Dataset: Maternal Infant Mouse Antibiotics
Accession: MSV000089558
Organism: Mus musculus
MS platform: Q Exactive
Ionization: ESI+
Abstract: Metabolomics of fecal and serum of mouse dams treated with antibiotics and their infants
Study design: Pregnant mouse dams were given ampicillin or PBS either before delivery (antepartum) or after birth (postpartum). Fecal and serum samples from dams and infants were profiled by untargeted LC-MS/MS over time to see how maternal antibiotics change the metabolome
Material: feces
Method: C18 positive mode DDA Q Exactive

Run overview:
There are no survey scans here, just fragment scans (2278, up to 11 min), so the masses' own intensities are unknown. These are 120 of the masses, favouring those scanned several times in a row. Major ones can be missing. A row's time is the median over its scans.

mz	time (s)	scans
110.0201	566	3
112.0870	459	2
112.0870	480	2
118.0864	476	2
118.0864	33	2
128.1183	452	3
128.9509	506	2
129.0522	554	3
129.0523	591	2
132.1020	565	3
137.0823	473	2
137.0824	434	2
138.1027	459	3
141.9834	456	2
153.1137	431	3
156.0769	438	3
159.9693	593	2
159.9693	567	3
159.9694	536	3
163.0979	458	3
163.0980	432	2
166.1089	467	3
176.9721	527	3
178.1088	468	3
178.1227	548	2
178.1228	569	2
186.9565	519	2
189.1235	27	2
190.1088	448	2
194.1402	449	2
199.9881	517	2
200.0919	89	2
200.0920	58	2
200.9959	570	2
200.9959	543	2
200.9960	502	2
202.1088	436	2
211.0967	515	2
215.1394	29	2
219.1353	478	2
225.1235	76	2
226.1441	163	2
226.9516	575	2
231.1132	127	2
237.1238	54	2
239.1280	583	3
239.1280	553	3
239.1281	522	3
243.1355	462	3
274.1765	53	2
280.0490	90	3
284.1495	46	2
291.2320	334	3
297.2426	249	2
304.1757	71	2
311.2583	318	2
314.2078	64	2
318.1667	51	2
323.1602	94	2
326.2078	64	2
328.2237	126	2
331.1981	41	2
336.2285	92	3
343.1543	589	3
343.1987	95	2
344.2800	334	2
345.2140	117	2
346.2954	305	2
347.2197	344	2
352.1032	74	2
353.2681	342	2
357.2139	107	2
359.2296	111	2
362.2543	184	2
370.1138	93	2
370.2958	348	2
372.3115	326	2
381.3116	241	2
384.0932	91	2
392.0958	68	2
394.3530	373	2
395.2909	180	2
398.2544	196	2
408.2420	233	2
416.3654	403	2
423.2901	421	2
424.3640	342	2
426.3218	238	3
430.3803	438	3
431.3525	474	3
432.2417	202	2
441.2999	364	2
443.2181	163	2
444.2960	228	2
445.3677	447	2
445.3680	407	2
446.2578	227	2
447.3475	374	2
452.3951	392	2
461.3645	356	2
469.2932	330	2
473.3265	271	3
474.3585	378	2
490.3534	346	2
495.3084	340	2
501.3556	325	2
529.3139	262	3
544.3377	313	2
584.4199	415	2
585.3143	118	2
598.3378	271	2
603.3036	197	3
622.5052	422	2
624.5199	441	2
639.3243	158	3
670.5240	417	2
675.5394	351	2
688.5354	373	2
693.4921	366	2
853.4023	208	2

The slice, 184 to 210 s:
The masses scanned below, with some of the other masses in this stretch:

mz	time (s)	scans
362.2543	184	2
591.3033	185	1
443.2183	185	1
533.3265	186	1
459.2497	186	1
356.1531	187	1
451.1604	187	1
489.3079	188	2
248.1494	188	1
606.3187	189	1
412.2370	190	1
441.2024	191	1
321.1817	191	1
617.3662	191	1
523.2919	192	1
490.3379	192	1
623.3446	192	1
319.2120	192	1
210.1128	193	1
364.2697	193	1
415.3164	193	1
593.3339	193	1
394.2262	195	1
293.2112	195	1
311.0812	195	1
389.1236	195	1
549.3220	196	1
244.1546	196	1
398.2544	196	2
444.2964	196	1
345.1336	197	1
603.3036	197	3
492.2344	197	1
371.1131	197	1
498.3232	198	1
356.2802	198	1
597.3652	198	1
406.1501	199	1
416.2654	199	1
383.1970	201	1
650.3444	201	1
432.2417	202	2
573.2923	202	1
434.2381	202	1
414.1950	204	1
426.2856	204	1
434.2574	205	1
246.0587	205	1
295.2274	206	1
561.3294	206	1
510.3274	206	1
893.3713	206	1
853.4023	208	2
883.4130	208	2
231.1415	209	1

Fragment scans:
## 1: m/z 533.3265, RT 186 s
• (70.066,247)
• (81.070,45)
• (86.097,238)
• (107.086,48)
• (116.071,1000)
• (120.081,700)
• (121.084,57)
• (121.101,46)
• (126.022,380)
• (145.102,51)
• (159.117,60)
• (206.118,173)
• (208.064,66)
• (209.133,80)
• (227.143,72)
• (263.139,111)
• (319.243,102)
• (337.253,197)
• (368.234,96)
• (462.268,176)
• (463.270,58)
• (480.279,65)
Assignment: [M+NH4]+ of C26H45NO7S; a weak lead is Taurocholic acid, CC(CCC(=O)NCCS(=O)(=O)O)C1CCC2C3C(O)CC4CC(O)CCC4(C)C3CC(O)C12C or something close to it. Class: Steroids and steroid derivatives.
Peaks: 480.279 = C26H42NO5S+ loss of 2 H2O + NH3; 462.268 = C26H40NO4S+; 263.139 = C14H19N2O3+; 227.143 = C16H19O+; 208.064 = C7H14NO4S+; 206.118 = C12H16NO2+; 159.117 = C12H15+; 145.102 = C11H13+; 126.022 = C2H8NO3S+; 120.081 = C8H10N+; 116.071 = C5H10NO2+; 107.086 = C8H11+; 86.097 = C5H12N+; 81.070 = C6H9+; 70.066 = C4H8N+

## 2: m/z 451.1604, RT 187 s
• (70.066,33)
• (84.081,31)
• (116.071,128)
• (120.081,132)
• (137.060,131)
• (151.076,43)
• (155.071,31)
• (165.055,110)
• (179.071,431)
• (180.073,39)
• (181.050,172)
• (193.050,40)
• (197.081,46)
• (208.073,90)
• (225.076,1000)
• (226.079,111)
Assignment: Low-mass fragments fit 137.060 C8H9O2+, 120.081 C8H10N+, 116.071 C5H10NO2+. Formula: undetermined. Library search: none.

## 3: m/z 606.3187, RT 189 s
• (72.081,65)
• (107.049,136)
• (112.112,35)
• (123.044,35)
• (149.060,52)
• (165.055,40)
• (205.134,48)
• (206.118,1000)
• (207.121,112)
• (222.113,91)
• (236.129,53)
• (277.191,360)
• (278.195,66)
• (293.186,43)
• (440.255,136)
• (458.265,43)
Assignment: Tentative composition C34H44N3O7+.
Peaks: 458.265 = C25H36N3O5+; 440.255 = C25H34N3O4+; 293.186 = C16H25N2O3+; 277.191 = C16H25N2O2+; 236.129 = C13H18NO3+; 222.113 = C12H16NO3+; 206.118 = C12H16NO2+; 205.134 = C12H17N2O+; 149.060 = C9H9O2+; 107.049 = C7H7O+; 72.081 = C4H10N+
Possible structures for C34H43N3O7 [M+H]+ (probability): O=C(CCc1ccc(O)cc1)NCCCCN(CCCNC(=O)CCc1ccc(O)cc1)C(=O)CCc1ccc(O)c(O)c1 (in silico) 0.06; O=C(CCc1ccc(O)c(O)c1)NCCCCN(CCCNC(=O)CCc1ccc(O)cc1)C(=O)CCc1ccc(O)cc1 (in silico) 0.04; other 0.90

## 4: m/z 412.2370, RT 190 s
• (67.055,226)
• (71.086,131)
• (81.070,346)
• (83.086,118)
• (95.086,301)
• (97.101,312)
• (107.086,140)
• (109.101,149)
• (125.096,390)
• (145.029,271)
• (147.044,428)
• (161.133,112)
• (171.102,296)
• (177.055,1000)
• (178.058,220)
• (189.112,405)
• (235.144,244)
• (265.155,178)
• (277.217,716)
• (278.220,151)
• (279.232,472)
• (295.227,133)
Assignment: Tentative composition C18H38NO7S+. This scan alone may not settle the call.
Peaks: 189.112 = C9H17O4+; 177.055 = C10H9O3+; 171.102 = C9H15O3+; 161.133 = C12H17+; 147.044 = C9H7O2+; 145.029 = C9H5O2+; 125.096 = C8H13O+; 109.101 = C8H13+; 107.086 = C8H11+; 97.101 = C7H13+; 95.086 = C7H11+; 83.086 = C6H11+; 81.070 = C6H9+; 71.086 = C5H11+; 67.055 = C5H7+

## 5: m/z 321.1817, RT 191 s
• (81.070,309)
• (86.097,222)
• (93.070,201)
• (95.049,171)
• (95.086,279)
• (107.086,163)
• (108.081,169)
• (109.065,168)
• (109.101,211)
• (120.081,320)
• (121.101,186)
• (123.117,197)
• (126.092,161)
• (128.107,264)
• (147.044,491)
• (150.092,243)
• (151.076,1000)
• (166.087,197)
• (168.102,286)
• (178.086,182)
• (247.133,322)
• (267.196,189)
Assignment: C17H25N2O4+; most likely C17H24N2O4 as [M+H]+. No structure assigned. This scan alone may not settle the call.
Peaks: 247.133 = C15H19O3+ loss of C2H6N2O; 178.086 = C10H12NO2+; 168.102 = C9H14NO2+; 166.087 = C9H12NO2+; 151.076 = C9H11O2+; 150.092 = C9H12NO+; 147.044 = C9H7O2+; 128.107 = C7H14NO+; 126.092 = C7H12NO+; 123.117 = C9H15+; 120.081 = C8H10N+; 109.101 = C8H13+; 109.065 = C7H9O+; 108.081 = C7H10N+; 107.086 = C8H11+; 95.086 = C7H11+; 95.049 = C6H7O+; 93.070 = C7H9+; 86.097 = C5H12N+; 81.070 = C6H9+

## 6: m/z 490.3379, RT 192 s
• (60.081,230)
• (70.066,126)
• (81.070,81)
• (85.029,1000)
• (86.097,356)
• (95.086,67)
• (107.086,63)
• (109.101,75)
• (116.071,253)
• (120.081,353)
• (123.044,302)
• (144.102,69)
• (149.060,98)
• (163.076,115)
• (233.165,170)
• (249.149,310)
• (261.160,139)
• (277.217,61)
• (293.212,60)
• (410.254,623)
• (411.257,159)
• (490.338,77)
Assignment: A weak lead: CAR 18:1;O4, C25H47NO8, [M+H]+.
Peaks: 490.338 = C25H48NO8+ precursor; 410.254 = C22H36NO6+; 249.149 = C15H21O3+; 163.076 = C10H11O2+; 149.060 = C9H9O2+; 144.102 = C7H14NO2+; 123.044 = C7H7O2+; 120.081 = C8H10N+; 116.071 = C5H10NO2+; 109.101 = C8H13+; 107.086 = C8H11+; 95.086 = C7H11+; 86.097 = C5H12N+; 85.029 = C4H5O2+; 81.070 = C6H9+; 70.066 = C4H8N+; 60.081 = C3H10N+

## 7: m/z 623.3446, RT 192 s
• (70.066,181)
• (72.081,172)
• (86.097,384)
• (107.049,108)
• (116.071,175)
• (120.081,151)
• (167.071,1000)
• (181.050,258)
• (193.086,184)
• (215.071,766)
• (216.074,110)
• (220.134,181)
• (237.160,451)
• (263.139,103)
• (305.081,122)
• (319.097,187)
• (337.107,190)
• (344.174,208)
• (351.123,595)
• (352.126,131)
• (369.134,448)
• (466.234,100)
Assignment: Low-mass fragments fit 167.071 C9H11O3+, 120.081 C8H10N+, 116.071 C5H10NO2+, 107.049 C7H7O+, 86.097 C5H12N+, 72.081 C4H10N+, 70.066 C4H8N+. Commonly read as 120.081 (phenylalanine immonium), 86.097 (leucine or isoleucine immonium), 70.066 (proline immonium), though other structures fit. Ranked ion formulas (unconfirmed): C34H47N4O7+ 0.16. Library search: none.

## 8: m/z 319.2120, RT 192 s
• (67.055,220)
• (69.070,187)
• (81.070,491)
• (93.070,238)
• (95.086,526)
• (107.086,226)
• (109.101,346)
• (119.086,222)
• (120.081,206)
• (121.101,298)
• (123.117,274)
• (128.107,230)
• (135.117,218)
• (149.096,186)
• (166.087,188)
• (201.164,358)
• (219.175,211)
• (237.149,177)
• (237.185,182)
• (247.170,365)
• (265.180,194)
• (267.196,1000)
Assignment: Neutral losses: 3 H2O to 265.180. Low-mass fragments fit 166.087 C9H12NO2+, 128.107 C7H14NO+, 123.117 C9H15+, 120.081 C8H10N+, 119.086 C9H11+, 109.101 C8H13+, 107.086 C8H11+, 95.086 C7H11+, 93.070 C7H9+, 81.070 C6H9+, 69.070 C5H9+, 67.055 C5H7+. Commonly read as 120.081 (phenylalanine immonium), though other structures fit. Formula: undetermined. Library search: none.

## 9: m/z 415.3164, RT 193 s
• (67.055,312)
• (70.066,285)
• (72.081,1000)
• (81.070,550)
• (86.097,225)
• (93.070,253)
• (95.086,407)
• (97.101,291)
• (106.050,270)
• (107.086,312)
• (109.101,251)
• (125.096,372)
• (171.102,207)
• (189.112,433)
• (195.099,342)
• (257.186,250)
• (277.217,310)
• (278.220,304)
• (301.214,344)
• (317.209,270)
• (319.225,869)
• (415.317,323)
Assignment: C22H43N2O5+; most likely C22H42N2O5 as [M+H]+. No structure assigned. This scan alone may not settle the call.
Peaks: 415.317 = C22H43N2O5+ precursor; 257.186 = C13H25N2O3+; 189.112 = C9H17O4+; 171.102 = C9H15O3+; 125.096 = C8H13O+; 109.101 = C8H13+; 107.086 = C8H11+; 106.050 = C3H8NO3+; 97.101 = C7H13+; 95.086 = C7H11+; 93.070 = C7H9+; 86.097 = C5H12N+; 81.070 = C6H9+; 72.081 = C4H10N+; 70.066 = C4H8N+; 67.055 = C5H7+

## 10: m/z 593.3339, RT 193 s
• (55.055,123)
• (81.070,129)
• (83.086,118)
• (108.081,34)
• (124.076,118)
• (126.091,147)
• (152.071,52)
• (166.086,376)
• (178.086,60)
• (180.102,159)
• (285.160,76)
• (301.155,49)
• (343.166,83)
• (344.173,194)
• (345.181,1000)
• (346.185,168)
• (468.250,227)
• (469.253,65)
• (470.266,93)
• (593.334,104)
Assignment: Tentatively Urobilinogen, CCC1=C(C)C(Cc2[nH]c(Cc3[nH]c(CC4NC(=O)C(C)=C4CC)c(C)c3CCC(=O)O)c(CCC(=O)O)c2C)NC1=O (C33H44N4O6, [M+H]+). Class: Tetrapyrroles and derivatives.
Peaks: 593.334 = C33H45N4O6+ precursor; 470.266 = C26H36N3O5+; 468.250 = C26H34N3O5+; 345.181 = C19H25N2O4+; 344.173 = C19H24N2O4+•; 343.166 = C19H23N2O4+; 301.155 = C17H21N2O3+; 285.160 = C17H21N2O2+; 180.102 = C10H14NO2+; 178.086 = C10H12NO2+; 166.086 = C9H12NO2+; 152.071 = C8H10NO2+; 126.091 = C7H12NO+; 124.076 = C7H10NO+; 83.086 = C6H11+; 81.070 = C6H9+; 55.055 = C4H7+
Possible structures for C33H44N4O6 [M+H]+ (probability): Urobilinogen, CCC1=C(C)C(Cc2[nH]c(Cc3[nH]c(CC4NC(=O)C(C)=C4CC)c(C)c3CCC(=O)O)c(CCC(=O)O)c2C)NC1=O 0.53; other 0.47

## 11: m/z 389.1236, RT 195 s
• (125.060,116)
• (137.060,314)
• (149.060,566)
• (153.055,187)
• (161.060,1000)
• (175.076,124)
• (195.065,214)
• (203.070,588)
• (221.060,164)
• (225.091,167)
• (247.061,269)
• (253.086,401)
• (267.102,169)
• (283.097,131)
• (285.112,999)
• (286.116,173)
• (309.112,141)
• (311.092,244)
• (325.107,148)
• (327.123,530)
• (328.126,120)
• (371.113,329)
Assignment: Ion formula C20H21O8+; adduct and structure open.
Peaks: 371.113 = C20H19O7+ loss of H2O; 327.123 = C19H19O5+ loss of CH2O3; 325.107 = C19H17O5+ loss of CH2O2 + H2O; 311.092 = C18H15O5+ loss of C2H6O3; 309.112 = C19H17O4+ loss of CH4O4; 285.112 = C17H17O4+; 283.097 = C17H15O4+; 267.102 = C17H15O3+; 253.086 = C16H13O3+; 247.061 = C13H11O5+; 225.091 = C15H13O2+; 221.060 = C15H9O2+; 203.070 = C12H11O3+; 195.065 = C10H11O4+; 175.076 = C11H11O2+; 161.060 = C10H9O2+; 153.055 = C8H9O3+; 149.060 = C9H9O2+; 137.060 = C8H9O2+; 125.060 = C7H9O2+

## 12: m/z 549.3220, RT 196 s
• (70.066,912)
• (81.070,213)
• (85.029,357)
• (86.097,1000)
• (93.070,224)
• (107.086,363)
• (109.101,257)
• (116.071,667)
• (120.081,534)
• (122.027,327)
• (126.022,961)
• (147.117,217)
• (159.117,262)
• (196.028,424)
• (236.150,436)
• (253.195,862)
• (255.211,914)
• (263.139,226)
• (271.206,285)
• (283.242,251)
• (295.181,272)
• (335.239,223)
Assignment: C26H49N2O8S+; most likely C26H45NO8S as [M+NH4]+. No structure assigned. Class: Steroids and steroid derivatives.
Peaks: 295.181 = C19H23N2O+; 283.242 = C21H31+; 271.206 = C19H27O+; 263.139 = C14H19N2O3+; 255.211 = C19H27+; 253.195 = C19H25+; 236.150 = C10H22NO5+; 196.028 = C5H10NO5S+; 159.117 = C12H15+; 147.117 = C11H15+; 126.022 = C2H8NO3S+; 122.027 = C3H8NO2S+; 120.081 = C8H10N+; 116.071 = C5H10NO2+; 109.101 = C8H13+; 107.086 = C8H11+; 93.070 = C7H9+; 86.097 = C5H12N+; 85.029 = C4H5O2+; 81.070 = C6H9+; 70.066 = C4H8N+

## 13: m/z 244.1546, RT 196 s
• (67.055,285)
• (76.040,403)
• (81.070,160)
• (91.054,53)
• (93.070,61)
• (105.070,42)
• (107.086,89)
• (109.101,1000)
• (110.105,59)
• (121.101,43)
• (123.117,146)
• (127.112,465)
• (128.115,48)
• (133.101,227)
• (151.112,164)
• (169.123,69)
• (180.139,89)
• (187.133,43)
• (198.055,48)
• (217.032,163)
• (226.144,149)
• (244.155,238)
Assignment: Ion formula C12H22NO4+; adduct and structure open. Class: Carboxylic acids and derivatives.
Peaks: 244.155 = C12H22NO4+ precursor; 226.144 = C12H20NO3+ loss of H2O; 187.133 = C10H19O3+ loss of C2H3NO; 180.139 = C11H18NO+ loss of CH2O2 + H2O; 169.123 = C10H17O2+ loss of C2H5NO2; 151.112 = C10H15O+ loss of C2H7NO3; 133.101 = C10H13+; 127.112 = C8H15O+; 123.117 = C9H15+; 109.101 = C8H13+; 107.086 = C8H11+; 105.070 = C8H9+; 93.070 = C7H9+; 91.054 = C7H7+; 81.070 = C6H9+; 76.040 = C2H6NO2+; 67.055 = C5H7+

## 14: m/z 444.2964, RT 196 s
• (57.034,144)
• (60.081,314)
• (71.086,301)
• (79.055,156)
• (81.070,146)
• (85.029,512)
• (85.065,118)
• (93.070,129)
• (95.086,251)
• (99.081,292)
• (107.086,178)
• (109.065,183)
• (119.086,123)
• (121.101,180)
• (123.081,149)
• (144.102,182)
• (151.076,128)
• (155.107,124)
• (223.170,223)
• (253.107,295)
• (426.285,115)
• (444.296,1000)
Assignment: A weak lead: CAR 16:2;O3, C23H41NO7, [M+H]+.
Peaks: 444.296 = C23H42NO7+ precursor; 426.285 = C23H40NO6+ loss of H2O; 223.170 = C14H23O2+; 155.107 = C9H15O2+; 151.076 = C9H11O2+; 144.102 = C7H14NO2+; 123.081 = C8H11O+; 119.086 = C9H11+; 109.065 = C7H9O+; 107.086 = C8H11+; 99.081 = C6H11O+; 95.086 = C7H11+; 93.070 = C7H9+; 85.065 = C5H9O+; 85.029 = C4H5O2+; 81.070 = C6H9+; 79.055 = C6H7+; 71.086 = C5H11+; 60.081 = C3H10N+; 57.034 = C3H5O+

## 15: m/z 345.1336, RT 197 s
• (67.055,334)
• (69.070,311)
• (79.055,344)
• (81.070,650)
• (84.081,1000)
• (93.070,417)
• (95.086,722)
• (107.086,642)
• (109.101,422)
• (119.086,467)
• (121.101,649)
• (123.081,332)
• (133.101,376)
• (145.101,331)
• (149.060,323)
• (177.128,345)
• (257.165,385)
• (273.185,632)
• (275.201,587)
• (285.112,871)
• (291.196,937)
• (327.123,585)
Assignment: Neutral losses: H2O to 327.123, C2H4O2 to 285.112. Low-mass fragments fit 145.101 C11H13+, 133.101 C10H13+, 123.081 C8H11O+, 119.086 C9H11+, 109.101 C8H13+, 107.086 C8H11+, 95.086 C7H11+, 93.070 C7H9+, 84.081 C5H10N+, 81.070 C6H9+, 79.055 C6H7+, 69.070 C5H9+, 67.055 C5H7+. Commonly read as 84.081 (lysine or pipecolate immonium), though other structures fit. Formula: undetermined. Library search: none.

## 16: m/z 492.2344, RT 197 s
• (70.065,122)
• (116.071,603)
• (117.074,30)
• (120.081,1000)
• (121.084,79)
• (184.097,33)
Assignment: Ion formula C24H34N3O8+; adduct and structure open. Class: Carboxylic acids and derivatives.
Peaks: 120.081 = C8H10N+; 116.071 = C5H10NO2+; 70.065 = C4H8N+

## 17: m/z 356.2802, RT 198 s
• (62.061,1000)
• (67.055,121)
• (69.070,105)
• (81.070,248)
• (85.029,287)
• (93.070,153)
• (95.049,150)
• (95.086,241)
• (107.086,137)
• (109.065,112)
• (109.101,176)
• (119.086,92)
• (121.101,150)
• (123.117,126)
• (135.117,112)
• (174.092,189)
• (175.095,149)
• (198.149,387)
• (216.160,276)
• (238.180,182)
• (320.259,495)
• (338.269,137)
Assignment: Ion formula C20H38NO4+; adduct and structure open.
Peaks: 338.269 = C20H36NO3+ loss of H2O; 320.259 = C20H34NO2+ loss of 2 H2O; 238.180 = C14H24NO2+; 216.160 = C11H22NO3+; 198.149 = C11H20NO2+; 174.092 = C11H12NO+; 135.117 = C10H15+; 123.117 = C9H15+; 119.086 = C9H11+; 109.101 = C8H13+; 109.065 = C7H9O+; 107.086 = C8H11+; 95.086 = C7H11+; 95.049 = C6H7O+; 93.070 = C7H9+; 85.029 = C4H5O2+; 81.070 = C6H9+; 69.070 = C5H9+; 67.055 = C5H7+; 62.061 = C2H8NO+

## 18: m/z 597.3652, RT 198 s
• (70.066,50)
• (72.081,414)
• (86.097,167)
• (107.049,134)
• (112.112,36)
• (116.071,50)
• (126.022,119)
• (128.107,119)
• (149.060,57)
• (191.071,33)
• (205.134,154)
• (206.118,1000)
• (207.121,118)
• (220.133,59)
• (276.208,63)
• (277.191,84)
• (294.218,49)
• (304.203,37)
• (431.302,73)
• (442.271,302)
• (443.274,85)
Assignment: Low-mass fragments fit 128.107 C7H14NO+, 107.049 C7H7O+, 86.097 C5H12N+, 72.081 C4H10N+. Commonly read as 86.097 (leucine or isoleucine immonium), though other structures fit. Ranked ion formulas (unconfirmed): C33H49N4O6+ 0.17. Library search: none.

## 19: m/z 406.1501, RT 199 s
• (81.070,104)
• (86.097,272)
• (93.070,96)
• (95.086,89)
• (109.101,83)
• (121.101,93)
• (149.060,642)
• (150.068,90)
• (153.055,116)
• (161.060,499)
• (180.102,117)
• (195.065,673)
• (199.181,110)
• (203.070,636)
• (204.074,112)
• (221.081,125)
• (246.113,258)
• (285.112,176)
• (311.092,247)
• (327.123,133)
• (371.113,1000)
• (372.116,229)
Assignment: Ion formula C20H24NO8+; adduct and structure open.
Peaks: 371.113 = C20H19O7+ loss of H2O + NH3; 327.123 = C19H19O5+ loss of CH5NO3; 311.092 = C18H15O5+; 285.112 = C17H17O4+; 246.113 = C14H16NO3+; 221.081 = C12H13O4+; 203.070 = C12H11O3+; 195.065 = C10H11O4+; 180.102 = C10H14NO2+; 161.060 = C10H9O2+; 153.055 = C8H9O3+; 149.060 = C9H9O2+; 109.101 = C8H13+; 95.086 = C7H11+; 93.070 = C7H9+; 81.070 = C6H9+

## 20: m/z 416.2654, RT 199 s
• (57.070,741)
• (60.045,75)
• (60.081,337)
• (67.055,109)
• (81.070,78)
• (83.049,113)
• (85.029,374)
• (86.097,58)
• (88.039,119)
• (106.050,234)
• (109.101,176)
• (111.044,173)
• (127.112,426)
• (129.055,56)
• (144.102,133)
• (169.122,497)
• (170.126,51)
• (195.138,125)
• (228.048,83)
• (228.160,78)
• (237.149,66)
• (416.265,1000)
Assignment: Tentative composition C21H38NO7+.
Peaks: 416.265 = C21H38NO7+ precursor; 237.149 = C14H21O3+; 228.160 = C12H22NO3+; 195.138 = C12H19O2+; 169.122 = C10H17O2+; 144.102 = C7H14NO2+; 129.055 = C6H9O3+; 127.112 = C8H15O+; 111.044 = C6H7O2+; 109.101 = C8H13+; 106.050 = C3H8NO3+; 88.039 = C3H6NO2+; 86.097 = C5H12N+; 85.029 = C4H5O2+; 83.049 = C5H7O+; 81.070 = C6H9+; 67.055 = C5H7+; 60.081 = C3H10N+; 60.045 = C2H6NO+; 57.070 = C4H9+

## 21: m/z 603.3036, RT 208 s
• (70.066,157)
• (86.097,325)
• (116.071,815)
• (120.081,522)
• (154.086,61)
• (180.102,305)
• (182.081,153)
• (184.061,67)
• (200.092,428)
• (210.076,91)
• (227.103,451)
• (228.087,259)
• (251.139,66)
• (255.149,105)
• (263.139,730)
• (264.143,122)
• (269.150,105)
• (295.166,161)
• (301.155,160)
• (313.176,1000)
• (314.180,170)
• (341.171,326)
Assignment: C30H43N4O9+; most likely C30H42N4O9 as [M+H]+. No structure assigned.
Peaks: 341.171 = C16H25N2O6+; 313.176 = C15H25N2O5+; 301.155 = C17H21N2O3+; 295.166 = C15H23N2O4+; 269.150 = C13H21N2O4+; 263.139 = C14H19N2O3+; 255.149 = C16H19N2O+; 251.139 = C13H19N2O3+; 228.087 = C10H14NO5+; 227.103 = C10H15N2O4+; 210.076 = C10H12NO4+; 200.092 = C9H14NO4+; 184.061 = C8H10NO4+; 182.081 = C9H12NO3+; 180.102 = C10H14NO2+; 154.086 = C8H12NO2+; 120.081 = C8H10N+; 116.071 = C5H10NO2+; 86.097 = C5H12N+; 70.066 = C4H8N+

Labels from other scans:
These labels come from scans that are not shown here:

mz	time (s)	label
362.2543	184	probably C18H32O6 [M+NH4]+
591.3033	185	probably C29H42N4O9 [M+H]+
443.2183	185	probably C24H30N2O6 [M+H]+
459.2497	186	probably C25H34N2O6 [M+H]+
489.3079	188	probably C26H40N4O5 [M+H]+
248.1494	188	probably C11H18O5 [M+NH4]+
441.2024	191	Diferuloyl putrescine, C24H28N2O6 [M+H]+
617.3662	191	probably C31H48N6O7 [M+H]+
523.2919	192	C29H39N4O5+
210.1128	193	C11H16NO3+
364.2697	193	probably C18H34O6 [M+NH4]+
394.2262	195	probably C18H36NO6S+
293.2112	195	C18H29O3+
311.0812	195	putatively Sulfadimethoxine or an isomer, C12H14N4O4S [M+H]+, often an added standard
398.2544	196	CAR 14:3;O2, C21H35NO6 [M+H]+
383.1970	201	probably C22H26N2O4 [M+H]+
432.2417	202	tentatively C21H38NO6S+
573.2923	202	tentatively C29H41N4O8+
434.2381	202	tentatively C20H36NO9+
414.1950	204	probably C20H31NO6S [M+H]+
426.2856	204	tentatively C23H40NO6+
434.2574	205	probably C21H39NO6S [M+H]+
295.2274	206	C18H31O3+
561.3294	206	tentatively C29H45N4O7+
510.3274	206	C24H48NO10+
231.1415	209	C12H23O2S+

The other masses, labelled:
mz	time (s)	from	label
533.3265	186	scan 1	tentatively Taurocholic acid or an isomer, C26H45NO7S [M+NH4]+
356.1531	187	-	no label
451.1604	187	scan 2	no label
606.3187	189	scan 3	tentatively C34H44N3O7+
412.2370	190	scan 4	tentatively C18H38NO7S+
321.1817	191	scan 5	probably C17H24N2O4 [M+H]+
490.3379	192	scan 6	tentatively CAR 18:1;O4, C25H47NO8 [M+H]+
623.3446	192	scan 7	no label
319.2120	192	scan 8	no label
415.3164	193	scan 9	probably C22H42N2O5 [M+H]+
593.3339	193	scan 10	tentatively Urobilinogen, C33H44N4O6 [M+H]+
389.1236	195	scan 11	C20H21O8+
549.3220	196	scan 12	probably C26H45NO8S [M+NH4]+
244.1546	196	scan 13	C12H22NO4+
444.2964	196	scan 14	tentatively CAR 16:2;O3, C23H41NO7 [M+H]+
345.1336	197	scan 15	no label
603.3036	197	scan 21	probably C30H42N4O9 [M+H]+
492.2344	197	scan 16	C24H34N3O8+
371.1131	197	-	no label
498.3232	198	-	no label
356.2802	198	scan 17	C20H38NO4+
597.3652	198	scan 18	no label
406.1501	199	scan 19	C20H24NO8+
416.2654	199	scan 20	tentatively C21H38NO7+
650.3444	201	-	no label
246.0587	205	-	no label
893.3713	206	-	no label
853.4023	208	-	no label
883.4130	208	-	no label